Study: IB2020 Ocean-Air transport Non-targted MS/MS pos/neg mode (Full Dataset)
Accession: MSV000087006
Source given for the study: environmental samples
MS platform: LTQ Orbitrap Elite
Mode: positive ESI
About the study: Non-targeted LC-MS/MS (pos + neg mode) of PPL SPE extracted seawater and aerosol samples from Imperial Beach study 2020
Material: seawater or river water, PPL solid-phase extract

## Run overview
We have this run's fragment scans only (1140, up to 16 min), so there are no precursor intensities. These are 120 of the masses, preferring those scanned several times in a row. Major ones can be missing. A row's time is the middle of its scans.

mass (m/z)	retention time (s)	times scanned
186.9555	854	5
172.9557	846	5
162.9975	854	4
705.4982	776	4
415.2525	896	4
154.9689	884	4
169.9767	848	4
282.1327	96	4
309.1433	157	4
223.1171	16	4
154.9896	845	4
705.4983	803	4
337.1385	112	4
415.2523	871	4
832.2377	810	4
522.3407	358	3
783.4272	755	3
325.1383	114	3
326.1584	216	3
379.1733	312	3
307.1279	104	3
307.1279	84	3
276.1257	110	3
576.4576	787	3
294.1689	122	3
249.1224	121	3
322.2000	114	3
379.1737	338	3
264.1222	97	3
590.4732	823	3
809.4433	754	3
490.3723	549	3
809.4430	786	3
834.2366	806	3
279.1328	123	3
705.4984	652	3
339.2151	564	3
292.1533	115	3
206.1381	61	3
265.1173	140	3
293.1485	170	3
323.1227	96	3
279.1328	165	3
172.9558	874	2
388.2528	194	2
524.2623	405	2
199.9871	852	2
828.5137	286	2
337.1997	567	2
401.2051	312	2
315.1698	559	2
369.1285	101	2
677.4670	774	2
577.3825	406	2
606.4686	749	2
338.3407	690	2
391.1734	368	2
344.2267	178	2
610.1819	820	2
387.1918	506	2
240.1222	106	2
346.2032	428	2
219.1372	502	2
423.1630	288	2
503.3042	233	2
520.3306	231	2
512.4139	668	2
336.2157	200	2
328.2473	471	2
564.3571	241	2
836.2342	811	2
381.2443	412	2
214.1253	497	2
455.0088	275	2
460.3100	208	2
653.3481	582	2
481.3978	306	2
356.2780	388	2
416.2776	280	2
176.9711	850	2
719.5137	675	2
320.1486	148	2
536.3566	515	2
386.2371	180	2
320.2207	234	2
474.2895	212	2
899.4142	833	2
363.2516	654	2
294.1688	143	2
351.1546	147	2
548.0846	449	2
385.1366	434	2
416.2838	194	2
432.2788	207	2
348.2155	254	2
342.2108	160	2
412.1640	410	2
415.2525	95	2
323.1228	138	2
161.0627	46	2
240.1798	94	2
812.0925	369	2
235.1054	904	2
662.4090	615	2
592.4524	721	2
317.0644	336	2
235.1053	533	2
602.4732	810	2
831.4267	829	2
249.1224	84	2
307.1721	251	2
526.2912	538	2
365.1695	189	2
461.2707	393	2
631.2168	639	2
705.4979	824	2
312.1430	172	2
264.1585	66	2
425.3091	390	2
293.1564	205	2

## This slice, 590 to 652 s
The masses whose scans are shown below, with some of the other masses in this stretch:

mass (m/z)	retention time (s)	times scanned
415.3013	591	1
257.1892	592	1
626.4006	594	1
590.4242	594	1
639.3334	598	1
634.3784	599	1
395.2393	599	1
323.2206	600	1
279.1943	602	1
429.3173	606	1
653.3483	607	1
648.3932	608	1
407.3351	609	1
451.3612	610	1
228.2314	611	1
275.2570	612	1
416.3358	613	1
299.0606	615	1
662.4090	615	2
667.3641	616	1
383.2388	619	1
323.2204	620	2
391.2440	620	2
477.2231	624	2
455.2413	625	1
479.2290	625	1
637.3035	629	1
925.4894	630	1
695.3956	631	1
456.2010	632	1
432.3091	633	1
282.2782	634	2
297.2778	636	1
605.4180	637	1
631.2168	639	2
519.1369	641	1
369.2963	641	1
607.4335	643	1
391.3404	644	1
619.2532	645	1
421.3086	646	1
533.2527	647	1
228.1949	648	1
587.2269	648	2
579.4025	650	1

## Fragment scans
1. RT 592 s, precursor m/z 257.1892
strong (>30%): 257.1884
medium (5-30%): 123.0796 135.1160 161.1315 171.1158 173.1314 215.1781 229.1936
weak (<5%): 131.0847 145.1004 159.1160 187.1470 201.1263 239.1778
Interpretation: Composition C18H25O+; not identified further. Confidence 1.00.
Assigned peaks: 257.1884 = C18H25O+ (precursor) | 239.1778 = C18H23+ loss of H2O | 229.1936 = C17H25+ loss of CO | 215.1781 = C16H23+ loss of C2H2O | 201.1263 = C14H17O+ loss of C4H8 | 187.1470 = C14H19+ loss of C4H6O | 173.1314 = C13H17+ loss of C5H8O | 171.1158 = C13H15+ loss of C5H10O | 161.1315 = C12H17+ loss of C6H8O | 159.1160 = C12H15+ loss of C6H10O | 145.1004 = C11H13+ | 135.1160 = C10H15+ | 131.0847 = C10H11+ | 123.0796 = C8H11O+

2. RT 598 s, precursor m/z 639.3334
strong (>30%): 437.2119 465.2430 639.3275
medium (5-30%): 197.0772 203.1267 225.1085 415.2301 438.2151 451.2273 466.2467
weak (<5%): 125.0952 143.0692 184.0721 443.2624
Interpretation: Likely formula C31H52O12 ([M+Na]+, ion C31H52NaO12+). Confidence 1.00.
Assigned peaks: 639.3275 = C31H52NaO12+ (precursor) | 465.2430 = C23H38NaO8+ | 451.2273 = C22H36NaO8+ | 437.2119 = C21H34NaO8+ | 415.2301 = C21H35O8+ | 225.1085 = C10H18NaO4+ | 203.1267 = C10H19O4+ | 197.0772 = C8H14NaO4+

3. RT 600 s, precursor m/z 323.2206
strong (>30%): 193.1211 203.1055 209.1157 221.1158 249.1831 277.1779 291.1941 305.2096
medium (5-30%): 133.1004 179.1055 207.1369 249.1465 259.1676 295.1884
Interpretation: Composition C19H31O4+; not identified further. Confidence 0.96.
Assigned peaks: 305.2096 = C19H29O3+ loss of H2O | 295.1884 = C17H27O4+ loss of C2H4 | 291.1941 = C18H27O3+ loss of CH4O | 277.1779 = C17H25O3+ loss of C2H6O | 259.1676 = C17H23O2+ | 249.1831 = C16H25O2+ loss of C3H6O2 | 249.1465 = C15H21O3+ loss of C4H10O | 221.1158 = C13H17O3+ | 209.1157 = C12H17O3+ | 207.1369 = C13H19O2+ | 193.1211 = C12H17O2+ | 179.1055 = C11H15O2+ | 133.1004 = C10H13+

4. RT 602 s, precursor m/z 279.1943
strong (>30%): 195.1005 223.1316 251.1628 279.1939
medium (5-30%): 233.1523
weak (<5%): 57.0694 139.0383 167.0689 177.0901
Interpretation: Composition C17H27O3+; not identified further. Confidence 1.00.
Assigned peaks: 279.1939 = C17H27O3+ (precursor) | 251.1628 = C15H23O3+ loss of C2H4 | 233.1523 = C15H21O2+ loss of C2H6O | 223.1316 = C13H19O3+ loss of C4H8 | 195.1005 = C11H15O3+ loss of C6H12

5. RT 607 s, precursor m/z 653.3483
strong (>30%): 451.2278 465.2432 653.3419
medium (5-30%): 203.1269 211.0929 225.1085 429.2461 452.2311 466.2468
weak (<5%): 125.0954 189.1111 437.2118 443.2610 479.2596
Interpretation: Likely formula C32H54O12 ([M+Na]+, ion C32H54NaO12+). Confidence 0.98.
Assigned peaks: 653.3419 = C32H54NaO12+ (precursor) | 465.2432 = C23H38NaO8+ | 451.2278 = C22H36NaO8+ | 429.2461 = C22H37O8+ | 225.1085 = C10H18NaO4+ | 211.0929 = C9H16NaO4+ | 203.1269 = C10H19O4+

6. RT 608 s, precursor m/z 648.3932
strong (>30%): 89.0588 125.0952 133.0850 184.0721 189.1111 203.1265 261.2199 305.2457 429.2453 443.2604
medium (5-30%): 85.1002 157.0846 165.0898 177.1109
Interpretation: Comes out with scan 5, and the two masses fit one molecule, C32H54O12, as [M+Na]+ there and [M+NH4]+ here. Going by this scan only: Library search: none. Formula candidates: C32H58NO12+ 0.72. If right, neutral C32H54O12, [M+NH4]+. Assuming C32H58NO12+: assigned ions: 443.2604 C23H39O8+, 429.2453 C22H37O8+, 305.2457 C20H33O2+, 261.2199 C18H29O+, 203.1265 C10H19O4+, 189.1111 C9H17O4+, 177.1109 C8H17O4+, 165.0898 C10H13O2+, 157.0846 C8H13O3+, 133.0850 C6H13O3+, 125.0952 C8H13O+, 89.0588 C4H9O2+, 85.1002 C6H13+.

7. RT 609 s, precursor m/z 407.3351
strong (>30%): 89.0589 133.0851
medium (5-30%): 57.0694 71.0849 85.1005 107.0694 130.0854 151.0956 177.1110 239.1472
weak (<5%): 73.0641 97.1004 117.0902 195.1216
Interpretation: C22H46O6, seen as [M+H]+. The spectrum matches Laureth-5, CCCCCCCCCCCCOCCOCCOCCOCCOCCO (MSI level 2). Chain, branch and double-bond positions are not determined.
Assigned peaks: 239.1472 = C10H23O6+ | 195.1216 = C8H19O5+ | 151.0956 = C6H15O4+ | 117.0902 = C6H13O2+ | 97.1004 = C7H13+ | 85.1005 = C6H13+ | 73.0641 = C4H9O+ | 71.0849 = C5H11+ | 57.0694 = C4H9+

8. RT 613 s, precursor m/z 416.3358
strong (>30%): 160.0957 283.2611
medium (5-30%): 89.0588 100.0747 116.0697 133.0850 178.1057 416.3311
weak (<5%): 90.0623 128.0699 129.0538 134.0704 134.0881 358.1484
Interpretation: Likely formula C23H45NO5 ([M+H]+, ion C23H46NO5+). Confidence 0.97.
Assigned peaks: 416.3311 = C23H46NO5+ (precursor) | 283.2611 = C18H35O2+ | 178.1057 = C7H16NO4+ | 160.0957 = C7H14NO3+ | 116.0697 = C5H10NO2+ | 100.0747 = C5H10NO+

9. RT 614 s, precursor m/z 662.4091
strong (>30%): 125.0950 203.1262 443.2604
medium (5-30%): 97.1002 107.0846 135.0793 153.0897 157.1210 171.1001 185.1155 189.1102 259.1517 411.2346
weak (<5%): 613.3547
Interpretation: Likely formula C33H56O12 ([M+NH4]+, ion C33H60NO12+). Confidence 0.99.
Chance of each structure for C33H56O12 [M+NH4]+: 0.17 COC(=O)CCCCCCCC(=O)OCC(COC(=O)CCCCCCCC(=O)OC)OC(=O)CCCCCCCC(=O)OC (in silico) | 0.83 none of these
Assigned peaks: 613.3547 = C32H53O11+ | 443.2604 = C23H39O8+ | 411.2346 = C22H35O7+ | 259.1517 = C13H23O5+ | 203.1262 = C10H19O4+ | 189.1102 = C9H17O4+ | 185.1155 = C10H17O3+ | 171.1001 = C9H15O3+ | 157.1210 = C9H17O2+ | 153.0897 = C9H13O2+ | 135.0793 = C9H11O+ | 125.0950 = C8H13O+ | 107.0846 = C8H11+ | 97.1002 = C7H13+

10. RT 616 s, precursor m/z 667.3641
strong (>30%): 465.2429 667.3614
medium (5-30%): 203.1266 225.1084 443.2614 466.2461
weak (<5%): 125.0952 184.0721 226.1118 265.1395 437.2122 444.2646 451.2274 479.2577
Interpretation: Elutes with scan 9, and together they fit one molecule, C33H56O12, as [M+NH4]+ there and [M+Na]+ here. The ion is then C33H56NaO12+.
Chance of each structure for C33H56O12 [M+Na]+: 0.20 COC(=O)CCCCCCCC(=O)OCC(COC(=O)CCCCCCCC(=O)OC)OC(=O)CCCCCCCC(=O)OC (in silico) | 0.80 none of these
Assigned peaks: 667.3614 = C33H56NaO12+ (precursor) | 479.2577 = C24H40NaO8+ | 465.2429 = C23H38NaO8+ | 443.2614 = C23H39O8+ | 225.1084 = C10H18NaO4+ | 203.1266 = C10H19O4+

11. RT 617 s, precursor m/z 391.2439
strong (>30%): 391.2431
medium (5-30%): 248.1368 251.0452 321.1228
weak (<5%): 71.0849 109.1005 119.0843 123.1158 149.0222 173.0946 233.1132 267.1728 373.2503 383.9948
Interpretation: Best ion formula, uncertain: C21H36NaO5+. The call may need more than this one scan.

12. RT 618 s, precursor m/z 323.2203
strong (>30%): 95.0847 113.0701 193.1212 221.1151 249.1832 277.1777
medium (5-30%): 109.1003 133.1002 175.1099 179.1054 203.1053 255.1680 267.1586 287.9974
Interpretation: Best ion formula, uncertain: C19H31O4+. Confidence 0.84.
Assigned peaks: 277.1777 = C17H25O3+ loss of C2H6O | 249.1832 = C16H25O2+ loss of C3H6O2 | 221.1151 = C13H17O3+ | 193.1212 = C12H17O2+ | 179.1054 = C11H15O2+ | 175.1099 = C12H15O+ | 133.1002 = C10H13+ | 109.1003 = C8H13+ | 95.0847 = C7H11+

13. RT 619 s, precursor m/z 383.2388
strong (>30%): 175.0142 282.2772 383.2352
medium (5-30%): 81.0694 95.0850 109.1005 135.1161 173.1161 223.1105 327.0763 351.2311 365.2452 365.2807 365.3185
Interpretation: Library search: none. No confident formula. By mass alone: 173.1161 C9H17O3+, 135.1161 C10H15+, 109.1005 C8H13+, 95.0850 C7H11+, 81.0694 C6H9+.

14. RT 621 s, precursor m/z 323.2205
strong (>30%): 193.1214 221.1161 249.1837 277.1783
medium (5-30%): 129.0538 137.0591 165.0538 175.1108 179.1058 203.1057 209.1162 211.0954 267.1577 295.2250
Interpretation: Composition C19H31O4+; not identified further. Confidence 0.96.
Assigned peaks: 295.2250 = C18H31O3+ loss of CO | 277.1783 = C17H25O3+ loss of C2H6O | 267.1577 = C15H23O4+ loss of C4H8 | 249.1837 = C16H25O2+ loss of C3H6O2 | 221.1161 = C13H17O3+ | 211.0954 = C11H15O4+ | 209.1162 = C12H17O3+ | 193.1214 = C12H17O2+ | 179.1058 = C11H15O2+ | 175.1108 = C12H15O+ | 165.0538 = C9H9O3+ | 137.0591 = C8H9O2+ | 129.0538 = C6H9O3+

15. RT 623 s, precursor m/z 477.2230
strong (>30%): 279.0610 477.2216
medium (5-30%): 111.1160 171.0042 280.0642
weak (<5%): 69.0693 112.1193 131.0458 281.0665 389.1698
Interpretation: Tentatively CC(C)C(=O)OCC(C)(C)C(OC(=O)c1ccccc1C(=O)OCc1ccccc1)C(C)C or a related isomer (C27H34O6, [M+Na]+). Confidence 0.55.
Assigned peaks: 477.2216 = C27H34NaO6+ (precursor) | 279.0610 = C15H12NaO4+ | 111.1160 = C8H15+

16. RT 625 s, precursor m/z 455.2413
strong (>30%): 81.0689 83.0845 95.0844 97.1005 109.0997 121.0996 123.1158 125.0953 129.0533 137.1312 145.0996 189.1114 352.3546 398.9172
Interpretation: Comes out with scan 15, and the two masses fit one molecule, C27H34O6, as [M+Na]+ there and [M+H]+ here. So this ion is probably C27H35O6+.
Assigned peaks: 189.1114 = C9H17O4+ | 145.0996 = C11H13+ | 137.1312 = C10H17+ | 129.0533 = C6H9O3+ | 125.0953 = C8H13O+ | 123.1158 = C9H15+ | 121.0996 = C9H13+ | 109.0997 = C8H13+ | 97.1005 = C7H13+ | 95.0844 = C7H11+ | 83.0845 = C6H11+ | 81.0689 = C6H9+

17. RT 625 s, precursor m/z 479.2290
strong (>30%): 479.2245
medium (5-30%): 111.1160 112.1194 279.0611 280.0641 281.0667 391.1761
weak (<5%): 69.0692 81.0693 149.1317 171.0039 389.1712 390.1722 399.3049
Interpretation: Best ion formula, uncertain: C27H34NaO6+. The selected precursor is its M+2 isotope peak.

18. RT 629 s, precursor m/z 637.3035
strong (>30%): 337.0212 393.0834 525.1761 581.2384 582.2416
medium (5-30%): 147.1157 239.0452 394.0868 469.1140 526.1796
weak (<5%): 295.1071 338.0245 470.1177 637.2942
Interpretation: Best ion formula, uncertain: C33H51O8P2+. Confidence 0.58.
Chance of each structure for C33H50O8P2 [M+H]+: 0.47 CC(C)(C)c1ccc(OP2(=O)OCC3(CO2)COP(=O)(Oc2ccc(C(C)(C)C)cc2C(C)(C)C)OC3)c(C(C)(C)C)c1 | 0.53 none of these
Assigned peaks: 637.2942 = C33H51O8P2+ (precursor) | 581.2384 = C29H43O8P2+ loss of C4H8 | 525.1761 = C25H35O8P2+ | 469.1140 = C21H27O8P2+ | 393.0834 = C15H23O8P2+ | 337.0212 = C11H15O8P2+ | 295.1071 = C15H20O4P+ | 239.0452 = C11H12O4P+ | 147.1157 = C11H15+

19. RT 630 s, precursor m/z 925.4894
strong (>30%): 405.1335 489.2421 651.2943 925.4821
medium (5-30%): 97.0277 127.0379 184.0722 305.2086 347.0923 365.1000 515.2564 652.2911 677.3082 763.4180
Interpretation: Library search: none. No confident formula. By mass alone: 127.0379 C6H7O3+, 97.0277 C5H5O2+.

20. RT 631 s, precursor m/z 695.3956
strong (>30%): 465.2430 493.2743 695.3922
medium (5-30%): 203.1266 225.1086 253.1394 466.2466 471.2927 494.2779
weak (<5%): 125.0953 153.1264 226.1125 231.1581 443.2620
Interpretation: Likely formula C35H60O12 ([M+Na]+, ion C35H60NaO12+). This ion alone may not settle the call. Confidence 0.86.
Assigned peaks: 695.3922 = C35H60NaO12+ (precursor) | 493.2743 = C25H42NaO8+ | 471.2927 = C25H43O8+ | 465.2430 = C23H38NaO8+ | 443.2620 = C23H39O8+ | 253.1394 = C12H22NaO4+ | 225.1086 = C10H18NaO4+ | 203.1266 = C10H19O4+

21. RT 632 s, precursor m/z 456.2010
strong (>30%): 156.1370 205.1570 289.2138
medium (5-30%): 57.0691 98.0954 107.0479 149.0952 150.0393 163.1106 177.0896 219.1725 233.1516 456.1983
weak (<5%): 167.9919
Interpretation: Best ion formula, uncertain: C26H34NO2S2+. A better scan would help confirm this. Confidence 0.73.
Assigned peaks: 456.1983 = C26H34NO2S2+ (precursor) | 289.2138 = C19H29O2+ | 233.1516 = C15H21O2+ | 219.1725 = C15H23O+ | 205.1570 = C14H21O+ | 177.0896 = C11H13O2+ | 167.9919 = C7H6NS2+ | 163.1106 = C11H15O+ | 156.1370 = C9H18NO+ | 150.0393 = C5H12NS2+ | 149.0952 = C10H13O+ | 107.0479 = C7H7O+ | 98.0954 = C6H12N+ | 57.0691 = C4H9+

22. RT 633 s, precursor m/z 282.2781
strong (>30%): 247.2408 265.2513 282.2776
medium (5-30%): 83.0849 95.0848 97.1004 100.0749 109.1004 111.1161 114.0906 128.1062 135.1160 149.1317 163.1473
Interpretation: A weak lead: FA 18:1 amide, C18H35NO, [M+H]+. Confidence 0.51.
Assigned peaks: 282.2776 = C18H36NO+ (precursor) | 265.2513 = C18H33O+ loss of NH3 | 247.2408 = C18H31+ loss of H2O + NH3 | 149.1317 = C11H17+ | 135.1160 = C10H15+ | 128.1062 = C7H14NO+ | 114.0906 = C6H12NO+ | 111.1161 = C8H15+ | 109.1004 = C8H13+ | 100.0749 = C5H10NO+ | 97.1004 = C7H13+ | 95.0848 = C7H11+ | 83.0849 = C6H11+

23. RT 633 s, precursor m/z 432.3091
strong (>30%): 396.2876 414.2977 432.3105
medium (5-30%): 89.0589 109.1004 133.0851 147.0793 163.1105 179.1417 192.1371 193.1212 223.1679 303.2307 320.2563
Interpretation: Composition C26H42NO4+; not identified further. Confidence 0.99.
Assigned peaks: 432.3105 = C26H42NO4+ (precursor) | 414.2977 = C26H40NO3+ loss of H2O | 396.2876 = C26H38NO2+ loss of 2 H2O | 320.2563 = C20H34NO2+ | 303.2307 = C20H31O2+ | 223.1679 = C14H23O2+ | 193.1212 = C12H17O2+ | 192.1371 = C12H18NO+ | 179.1417 = C12H19O+ | 163.1105 = C11H15O+ | 147.0793 = C10H11O+ | 109.1004 = C8H13+

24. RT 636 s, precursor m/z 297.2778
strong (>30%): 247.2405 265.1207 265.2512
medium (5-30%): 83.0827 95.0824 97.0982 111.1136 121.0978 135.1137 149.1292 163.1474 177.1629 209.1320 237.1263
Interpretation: Composition C19H37O2+; not identified further. A better scan would help confirm this.

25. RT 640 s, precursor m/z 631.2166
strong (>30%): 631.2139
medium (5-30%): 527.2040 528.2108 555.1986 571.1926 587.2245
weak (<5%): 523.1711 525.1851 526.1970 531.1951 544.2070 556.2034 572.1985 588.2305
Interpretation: Likely formula C36H30N4O7 ([M+H]+, ion C36H31N4O7+). Confidence 0.81.
Chance of each structure for C36H30N4O7 [M+H]+: 0.22 C=CC1=C(C(=O)OC)c2cc3[nH]c(cc4nc(c5c6[nH]c(cc1n2)c(C)c6C(=O)C5C(=O)OC)C(C=CC(=O)O)=C4C)c(C)c3C=C | 0.78 none of these
Assigned peaks: 631.2139 = C36H31N4O7+ (precursor) | 587.2245 = C35H31N4O5+ loss of CO2 | 571.1926 = C34H27N4O5+ loss of C2H4O2 | 555.1986 = C34H27N4O4+ loss of C2H4O3 | 526.1970 = C35H28NO4+ | 523.1711 = C32H27O7+

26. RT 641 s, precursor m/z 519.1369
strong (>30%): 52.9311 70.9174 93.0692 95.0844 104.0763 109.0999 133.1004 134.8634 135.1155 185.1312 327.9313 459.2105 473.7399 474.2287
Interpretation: Reads as siloxane background ion. A better scan would help confirm this. Confidence 0.93.

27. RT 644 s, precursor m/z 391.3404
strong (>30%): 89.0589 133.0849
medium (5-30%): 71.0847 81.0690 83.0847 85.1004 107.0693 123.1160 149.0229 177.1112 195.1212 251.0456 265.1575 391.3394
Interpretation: Tentatively 2-[2-[2-(2-tetradecoxyethoxy)ethoxy]ethoxy]ethanol, CCCCCCCCCCCCCCOCCOCCOCCOCCO or a related isomer (C22H46O5, [M+H]+). Confidence 0.59. Likely class: Organooxygen compounds.
Assigned peaks: 391.3394 = C22H47O5+ (precursor) | 195.1212 = C8H19O5+ | 123.1160 = C9H15+ | 107.0693 = C4H11O3+ | 85.1004 = C6H13+ | 83.0847 = C6H11+ | 81.0690 = C6H9+ | 71.0847 = C5H11+

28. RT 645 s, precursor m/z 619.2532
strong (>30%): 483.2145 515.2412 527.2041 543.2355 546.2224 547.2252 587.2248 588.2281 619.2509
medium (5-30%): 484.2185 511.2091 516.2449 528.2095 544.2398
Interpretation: Likely formula C36H34N4O6 ([M+H]+, ion C36H35N4O6+). Confidence 0.97.
Assigned peaks: 619.2509 = C36H35N4O6+ (precursor) | 587.2248 = C35H31N4O5+ loss of CH4O | 543.2355 = C34H31N4O3+ loss of C2H4O3 | 528.2095 = C30H30N3O6+ loss of C6H5N | 527.2041 = C33H27N4O3+ loss of C3H8O3 | 515.2412 = C33H31N4O2+

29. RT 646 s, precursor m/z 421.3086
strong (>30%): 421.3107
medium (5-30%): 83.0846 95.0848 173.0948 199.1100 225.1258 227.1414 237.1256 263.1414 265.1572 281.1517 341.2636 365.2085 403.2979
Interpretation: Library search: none. No confident formula. Mass differences fit H2O to 403.2979. By mass alone: 95.0848 C7H11+, 83.0846 C6H11+.

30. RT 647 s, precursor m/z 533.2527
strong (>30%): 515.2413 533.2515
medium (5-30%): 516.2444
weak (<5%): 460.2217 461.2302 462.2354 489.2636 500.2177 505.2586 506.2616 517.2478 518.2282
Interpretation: Best ion formula, uncertain: C33H33N4O3+. Confidence 0.60.
Assigned peaks: 533.2515 = C33H33N4O3+ (precursor) | 515.2413 = C33H31N4O2+ loss of H2O

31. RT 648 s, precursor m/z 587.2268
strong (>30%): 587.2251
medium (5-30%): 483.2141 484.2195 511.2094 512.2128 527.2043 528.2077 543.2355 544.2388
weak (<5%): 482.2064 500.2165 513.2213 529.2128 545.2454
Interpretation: Best ion formula, uncertain: C35H31N4O5+. A better scan would help confirm this. Confidence 0.72.
Chance of each structure for C35H30N4O5 [M+H]+: 0.27 C=CC1=C(C)c2cc3[nH]c(c(C=CC(=O)O)c3C)c3c4nc(cc5[nH]c(cc1n2)c(C)c5C=C)C(C)=C4C(=O)C3C(=O)OC | 0.73 none of these
Assigned peaks: 587.2251 = C35H31N4O5+ (precursor) | 543.2355 = C34H31N4O3+ loss of CO2 | 527.2043 = C33H27N4O3+ loss of C2H4O2 | 511.2094 = C33H27N4O2+ loss of C2H4O3 | 500.2165 = C32H28N4O2+•

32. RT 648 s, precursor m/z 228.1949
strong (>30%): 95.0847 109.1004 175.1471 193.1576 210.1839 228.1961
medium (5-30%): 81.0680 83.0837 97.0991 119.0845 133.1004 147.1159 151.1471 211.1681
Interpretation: Composition C13H26NO2+; not identified further. Confidence 1.00. Likely class: Fatty Acyls.
Assigned peaks: 228.1961 = C13H26NO2+ (precursor) | 211.1681 = C13H23O2+ loss of NH3 | 210.1839 = C13H24NO+ loss of H2O | 193.1576 = C13H21O+ loss of H2O + NH3 | 175.1471 = C13H19+ loss of 2 H2O + NH3 | 151.1471 = C11H19+ loss of C2H7NO2 | 147.1159 = C11H15+ | 133.1004 = C10H13+ | 119.0845 = C9H11+ | 109.1004 = C8H13+ | 95.0847 = C7H11+

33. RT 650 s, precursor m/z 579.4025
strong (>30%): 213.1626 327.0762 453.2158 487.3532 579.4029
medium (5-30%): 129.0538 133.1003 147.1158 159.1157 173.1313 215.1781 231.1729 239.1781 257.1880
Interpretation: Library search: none. No confident formula. By mass alone: 173.1313 C13H17+, 159.1157 C12H15+, 147.1158 C11H15+, 133.1003 C10H13+, 129.0538 C6H9O3+.

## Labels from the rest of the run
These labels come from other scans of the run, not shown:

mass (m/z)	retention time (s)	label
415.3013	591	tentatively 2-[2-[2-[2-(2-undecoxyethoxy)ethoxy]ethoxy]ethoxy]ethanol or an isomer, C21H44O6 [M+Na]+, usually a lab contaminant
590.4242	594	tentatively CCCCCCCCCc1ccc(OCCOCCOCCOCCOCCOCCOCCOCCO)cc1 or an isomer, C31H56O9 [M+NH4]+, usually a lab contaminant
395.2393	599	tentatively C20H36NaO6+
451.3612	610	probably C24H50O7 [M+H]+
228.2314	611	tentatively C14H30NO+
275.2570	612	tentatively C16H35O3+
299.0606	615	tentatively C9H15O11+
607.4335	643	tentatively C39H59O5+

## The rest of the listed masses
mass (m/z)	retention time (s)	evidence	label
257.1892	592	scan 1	C18H25O+
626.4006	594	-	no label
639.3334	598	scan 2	probably C31H52O12 [M+Na]+
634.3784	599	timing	probably [M+NH4]+ of the molecule that gives 639.3334 (C31H52O12)
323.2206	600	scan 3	C19H31O4+
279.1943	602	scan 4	C17H27O3+
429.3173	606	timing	probably [M+Na]+ of the molecule that gives 407.3351 (putatively Laureth-5 or an isomer), usually a lab contaminant
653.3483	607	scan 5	probably C32H54O12 [M+Na]+
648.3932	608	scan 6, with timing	probably [M+NH4]+ of the molecule that gives 653.3483 (C32H54O12)
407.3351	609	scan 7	putatively Laureth-5 or an isomer, C22H46O6 [M+H]+, usually a lab contaminant
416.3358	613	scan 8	probably C23H45NO5 [M+H]+
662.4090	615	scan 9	probably C33H56O12 [M+NH4]+
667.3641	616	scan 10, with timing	probably [M+Na]+ of the molecule that gives 662.4090 (C33H56O12)
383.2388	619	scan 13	no label
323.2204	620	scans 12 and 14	tentatively C19H31O4+
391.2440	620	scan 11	tentatively C21H36NaO5+
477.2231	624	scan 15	tentatively CC(C)C(=O)OCC(C)(C)C(OC(=O)c1ccccc1C(=O)OCc1ccccc1)C(C)C or an isomer, C27H34O6 [M+Na]+, usually a lab contaminant
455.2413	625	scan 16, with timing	probably [M+H]+ of the molecule that gives 477.2231 (C27H34O6), usually a lab contaminant
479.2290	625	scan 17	perhaps an isotope peak of C27H34NaO6+
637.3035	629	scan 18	tentatively C33H51O8P2+
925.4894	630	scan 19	no label
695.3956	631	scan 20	probably C35H60O12 [M+Na]+
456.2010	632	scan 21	tentatively C26H34NO2S2+
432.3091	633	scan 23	C26H42NO4+
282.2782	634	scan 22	tentatively FA 18:1 amide, C18H35NO [M+H]+, usually a lab contaminant
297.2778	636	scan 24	probably C19H37O2+
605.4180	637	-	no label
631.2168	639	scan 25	probably C36H30N4O7 [M+H]+
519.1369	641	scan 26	probably a siloxane background ion
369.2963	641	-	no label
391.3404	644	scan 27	tentatively 2-[2-[2-(2-tetradecoxyethoxy)ethoxy]ethoxy]ethanol or an isomer, C22H46O5 [M+H]+, usually a lab contaminant
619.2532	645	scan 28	probably C36H34N4O6 [M+H]+
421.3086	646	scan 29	no label
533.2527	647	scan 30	tentatively C33H33N4O3+
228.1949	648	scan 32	C13H26NO2+
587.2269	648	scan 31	tentatively C35H31N4O5+
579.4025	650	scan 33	no label

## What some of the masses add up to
- At 598 s, 2 masses probably come from one molecule, C31H52O12: 639.3334 [M+Na]+ and 634.3784 [M+NH4]+.
- At 607 s, 2 masses probably come from one molecule, C32H54O12: 653.3483 [M+Na]+ and 648.3932 [M+NH4]+.
- At 609 s, 2 masses probably come from one molecule, putatively Laureth-5 or an isomer (C22H46O6), usually a lab contaminant: 407.3351 [M+H]+ and 429.3173 [M+Na]+.
- At 615 s, 2 masses probably come from one molecule, C33H56O12: 662.4090 [M+NH4]+ and 667.3641 [M+Na]+.
- At 624 s, 2 masses probably come from one molecule, tentatively CC(C)C(=O)OCC(C)(C)C(OC(=O)c1ccccc1C(=O)OCc1ccccc1)C(C)C or an isomer (C27H34O6), usually a lab contaminant: 477.2231 [M+Na]+ and 455.2413 [M+H]+.